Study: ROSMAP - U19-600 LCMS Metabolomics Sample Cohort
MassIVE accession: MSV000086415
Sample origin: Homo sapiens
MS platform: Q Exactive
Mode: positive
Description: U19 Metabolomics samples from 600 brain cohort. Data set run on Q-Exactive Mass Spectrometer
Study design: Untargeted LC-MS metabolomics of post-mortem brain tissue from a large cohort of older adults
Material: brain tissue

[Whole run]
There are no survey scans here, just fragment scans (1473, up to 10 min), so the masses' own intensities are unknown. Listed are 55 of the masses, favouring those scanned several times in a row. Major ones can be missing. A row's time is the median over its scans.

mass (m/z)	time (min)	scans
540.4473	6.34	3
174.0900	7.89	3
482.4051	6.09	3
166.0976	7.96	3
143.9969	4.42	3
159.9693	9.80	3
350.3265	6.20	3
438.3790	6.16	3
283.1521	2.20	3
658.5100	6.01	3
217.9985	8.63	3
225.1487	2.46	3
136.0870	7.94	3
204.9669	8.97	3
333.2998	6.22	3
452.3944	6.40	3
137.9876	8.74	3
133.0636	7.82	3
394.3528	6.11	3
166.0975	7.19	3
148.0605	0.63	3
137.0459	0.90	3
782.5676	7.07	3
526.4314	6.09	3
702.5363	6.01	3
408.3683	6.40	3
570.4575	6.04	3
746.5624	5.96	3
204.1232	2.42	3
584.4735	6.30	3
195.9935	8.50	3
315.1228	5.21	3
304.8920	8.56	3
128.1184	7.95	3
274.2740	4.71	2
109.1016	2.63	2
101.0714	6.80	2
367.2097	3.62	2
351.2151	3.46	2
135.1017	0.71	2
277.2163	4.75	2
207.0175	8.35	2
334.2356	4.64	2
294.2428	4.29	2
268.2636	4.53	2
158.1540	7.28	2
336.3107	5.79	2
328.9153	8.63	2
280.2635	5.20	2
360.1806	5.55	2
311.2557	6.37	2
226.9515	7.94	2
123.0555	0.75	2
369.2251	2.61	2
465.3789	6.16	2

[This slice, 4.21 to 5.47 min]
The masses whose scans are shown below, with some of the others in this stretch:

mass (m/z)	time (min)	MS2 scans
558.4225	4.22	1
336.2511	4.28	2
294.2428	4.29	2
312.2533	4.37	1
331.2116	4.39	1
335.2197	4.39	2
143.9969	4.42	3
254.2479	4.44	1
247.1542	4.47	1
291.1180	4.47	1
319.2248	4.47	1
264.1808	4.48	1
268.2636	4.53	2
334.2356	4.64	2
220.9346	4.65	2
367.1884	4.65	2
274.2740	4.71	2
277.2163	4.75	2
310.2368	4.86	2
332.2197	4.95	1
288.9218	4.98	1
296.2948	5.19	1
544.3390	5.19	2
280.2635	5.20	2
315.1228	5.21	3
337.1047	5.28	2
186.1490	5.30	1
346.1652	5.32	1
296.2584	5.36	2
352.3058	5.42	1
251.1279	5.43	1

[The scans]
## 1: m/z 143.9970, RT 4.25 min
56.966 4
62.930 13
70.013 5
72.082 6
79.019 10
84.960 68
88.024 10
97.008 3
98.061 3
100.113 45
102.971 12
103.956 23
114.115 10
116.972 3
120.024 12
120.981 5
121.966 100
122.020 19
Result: Fragments with one fitting formula: 79.019 C5H3O+.

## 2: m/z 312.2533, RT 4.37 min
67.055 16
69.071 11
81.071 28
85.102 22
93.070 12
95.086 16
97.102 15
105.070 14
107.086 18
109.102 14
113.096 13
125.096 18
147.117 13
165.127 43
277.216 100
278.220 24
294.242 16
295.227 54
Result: Likely formula C18H30O3 ([M+NH4]+, ion C18H34NO3+).
Ranked candidates for C18H30O3 [M+NH4]+: 21% 8-(5-hexylfuran-2-yl)octanoic acid, CCCCCCc1ccc(CCCCCCCC(=O)O)o1 | 79% something else
Peaks: m/z 67.055 C5H7+ | m/z 69.071 C5H9+ | m/z 81.071 C6H9+ | m/z 85.102 C6H13+ | m/z 93.070 C7H9+ | m/z 95.086 C7H11+ | m/z 97.102 C7H13+ | m/z 105.070 C8H9+ | m/z 107.086 C8H11+ | m/z 109.102 C8H13+ | m/z 113.096 C7H13O+ | m/z 125.096 C8H13O+ | m/z 147.117 C11H15+ | m/z 165.127 C11H17O+ | m/z 277.216 C18H29O2+ (H2O + NH3 lost) | m/z 295.227 C18H31O3+ (NH3 lost)

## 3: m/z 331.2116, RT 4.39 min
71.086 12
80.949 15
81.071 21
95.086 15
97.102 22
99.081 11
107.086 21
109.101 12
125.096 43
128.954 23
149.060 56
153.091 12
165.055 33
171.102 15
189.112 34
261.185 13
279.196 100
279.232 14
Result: Likely formula C17H30O6 ([M+H]+, ion C17H31O6+).
Peaks: m/z 71.086 C5H11+ | m/z 81.071 C6H9+ | m/z 95.086 C7H11+ | m/z 97.102 C7H13+ | m/z 99.081 C6H11O+ | m/z 107.086 C8H11+ | m/z 109.101 C8H13+ | m/z 125.096 C8H13O+ | m/z 149.060 C9H9O2+ | m/z 153.091 C9H13O2+ | m/z 165.055 C9H9O3+ | m/z 171.102 C9H15O3+ | m/z 189.112 C9H17O4+

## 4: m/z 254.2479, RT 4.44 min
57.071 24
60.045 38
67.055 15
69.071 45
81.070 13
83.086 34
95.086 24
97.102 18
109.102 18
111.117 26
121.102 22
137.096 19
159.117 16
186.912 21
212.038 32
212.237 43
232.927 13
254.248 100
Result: Likely formula C16H31NO ([M+H]+, ion C16H32NO+).
Ranked candidates for C16H31NO [M+H]+: 22% N-[(E)-tetradec-2-enyl]acetamide, CCCCCCCCCCCC=CCNC(C)=O | 78% something else
Peaks: m/z 57.071 C4H9+ | m/z 60.045 C2H6NO+ | m/z 67.055 C5H7+ | m/z 69.071 C5H9+ | m/z 81.070 C6H9+ | m/z 83.086 C6H11+ | m/z 95.086 C7H11+ | m/z 97.102 C7H13+ | m/z 109.102 C8H13+ | m/z 111.117 C8H15+ | m/z 121.102 C9H13+ | m/z 137.096 C9H13O+ | m/z 212.237 C14H30N+ (C2H2O lost) | m/z 254.248 precursor

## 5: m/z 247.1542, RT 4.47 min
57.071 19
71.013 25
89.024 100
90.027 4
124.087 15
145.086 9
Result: [M+H]+ of C12H22O5; best candidate, uncertain: dibutyl (s)-malate, CCCCOC(=O)CC(O)C(=O)OCCCC. Class: Hydroxy acids and derivatives.
Ranked candidates for C12H22O5 [M+H]+: 67% dibutyl (s)-malate, CCCCOC(=O)CC(O)C(=O)OCCCC | 33% something else
Peaks: m/z 57.071 C4H9+ | m/z 71.013 C3H3O2+ | m/z 89.024 C3H5O3+ | m/z 145.086 C7H13O3+

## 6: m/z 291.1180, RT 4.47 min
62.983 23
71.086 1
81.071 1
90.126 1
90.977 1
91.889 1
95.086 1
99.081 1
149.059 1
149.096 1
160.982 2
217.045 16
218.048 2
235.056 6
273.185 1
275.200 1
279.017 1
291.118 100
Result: Elutes with scan 5, and the two masses fit one molecule, C12H22O5, as [M+H]+ there and [M+2Na-H]+ here. From this scan alone: Best ion formula, uncertain: C11H19N2O7+. This spectrum alone may not be enough to confirm it.

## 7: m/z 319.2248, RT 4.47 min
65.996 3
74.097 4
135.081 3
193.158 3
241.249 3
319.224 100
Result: Best ion formula, uncertain: C18H32NaO3+. Another ion of the same compound would help confirm this.

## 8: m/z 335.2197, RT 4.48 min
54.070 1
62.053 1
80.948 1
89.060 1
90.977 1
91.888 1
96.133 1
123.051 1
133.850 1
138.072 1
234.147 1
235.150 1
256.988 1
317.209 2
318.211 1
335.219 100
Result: Best ion formula, uncertain: C18H32NaO4+. Another ion of the same compound would help confirm this.

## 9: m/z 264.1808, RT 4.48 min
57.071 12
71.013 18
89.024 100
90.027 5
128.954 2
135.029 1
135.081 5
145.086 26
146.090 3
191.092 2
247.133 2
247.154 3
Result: Comes out with scan 5, and the two masses fit one molecule, C12H22O5, as [M+H]+ there and [M+NH4]+ here. [M+NH4]+ of C12H22O5, probably dibutyl (s)-malate, CCCCOC(=O)CC(O)C(=O)OCCCC.
Ranked candidates for C12H22O5 [M+NH4]+: 73% dibutyl (s)-malate, CCCCOC(=O)CC(O)C(=O)OCCCC | 27% something else
Peaks: m/z 57.071 C4H9+ | m/z 71.013 C3H3O2+ | m/z 89.024 C3H5O3+ | m/z 135.081 C9H11O+ | m/z 145.086 C7H13O3+

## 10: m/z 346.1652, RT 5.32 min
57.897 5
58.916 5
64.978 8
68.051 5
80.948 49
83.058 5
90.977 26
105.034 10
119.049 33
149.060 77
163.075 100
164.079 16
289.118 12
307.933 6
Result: Best ion formula, uncertain: C19H24NO5+. Another ion of the same compound would help confirm this.
Peaks: m/z 105.034 C7H5O+ | m/z 119.049 C8H7O+ | m/z 149.060 C9H9O2+ | m/z 163.075 C10H11O2+

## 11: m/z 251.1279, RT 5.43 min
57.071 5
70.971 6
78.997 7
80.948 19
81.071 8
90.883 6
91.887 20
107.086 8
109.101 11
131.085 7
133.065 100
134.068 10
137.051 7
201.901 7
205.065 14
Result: Likely formula C14H18O4 ([M+H]+, ion C14H19O4+).
Ranked candidates for C14H18O4 [M+H]+: 46% Cinoxate, CCOCCOC(=O)C=Cc1ccc(OC)cc1 | 54% something else
Peaks: m/z 57.071 C4H9+ | m/z 81.071 C6H9+ | m/z 107.086 C8H11+ | m/z 109.101 C8H13+ | m/z 131.085 C10H11+ | m/z 133.065 C9H9O+

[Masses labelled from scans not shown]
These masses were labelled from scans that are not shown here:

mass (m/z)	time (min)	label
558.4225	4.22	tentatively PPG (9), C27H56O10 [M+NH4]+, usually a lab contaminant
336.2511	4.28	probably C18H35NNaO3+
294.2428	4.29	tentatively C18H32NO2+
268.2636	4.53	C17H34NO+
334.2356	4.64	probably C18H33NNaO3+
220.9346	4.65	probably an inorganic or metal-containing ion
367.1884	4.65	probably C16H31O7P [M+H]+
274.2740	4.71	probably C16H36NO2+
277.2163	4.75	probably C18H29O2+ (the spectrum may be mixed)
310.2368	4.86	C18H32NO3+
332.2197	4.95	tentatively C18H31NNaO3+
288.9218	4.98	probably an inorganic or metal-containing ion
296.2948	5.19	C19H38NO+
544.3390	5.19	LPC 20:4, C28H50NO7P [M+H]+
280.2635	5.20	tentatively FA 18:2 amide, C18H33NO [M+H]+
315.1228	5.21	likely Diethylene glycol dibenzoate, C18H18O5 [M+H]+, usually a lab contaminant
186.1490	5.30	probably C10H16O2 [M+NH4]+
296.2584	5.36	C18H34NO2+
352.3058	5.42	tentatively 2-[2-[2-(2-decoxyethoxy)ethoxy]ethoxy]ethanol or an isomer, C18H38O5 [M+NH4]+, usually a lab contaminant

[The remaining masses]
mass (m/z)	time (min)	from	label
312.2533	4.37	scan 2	probably C18H30O3 [M+NH4]+
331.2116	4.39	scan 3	probably C17H30O6 [M+H]+
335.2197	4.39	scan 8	tentatively C18H32NaO4+
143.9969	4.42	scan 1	no label
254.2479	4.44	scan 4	probably C16H31NO [M+H]+
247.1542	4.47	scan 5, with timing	probably [M+H]+ of the molecule that gives 264.1808 (likely dibutyl (s)-malate), usually a lab contaminant
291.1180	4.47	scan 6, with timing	tentatively C11H19N2O7+, though it may just be [M+2Na-H]+ of the molecule that gives 264.1808 (likely dibutyl (s)-malate), usually a lab contaminant
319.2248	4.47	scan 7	tentatively C18H32NaO3+
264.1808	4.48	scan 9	likely dibutyl (s)-malate, C12H22O5 [M+NH4]+, usually a lab contaminant
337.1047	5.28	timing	probably [M+Na]+ of the molecule that gives 315.1228 (likely Diethylene glycol dibenzoate), usually a lab contaminant
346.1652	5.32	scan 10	tentatively C19H24NO5+
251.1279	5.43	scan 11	probably C14H18O4 [M+H]+

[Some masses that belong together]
- At 4.48 min, 2 masses probably come from one molecule, likely dibutyl (s)-malate (C12H22O5), usually a lab contaminant: 264.1808 [M+NH4]+ and 247.1542 [M+H]+.
- At 5.21 min, 2 masses probably come from one molecule, likely Diethylene glycol dibenzoate (C18H18O5), usually a lab contaminant: 315.1228 [M+H]+ and 337.1047 [M+Na]+.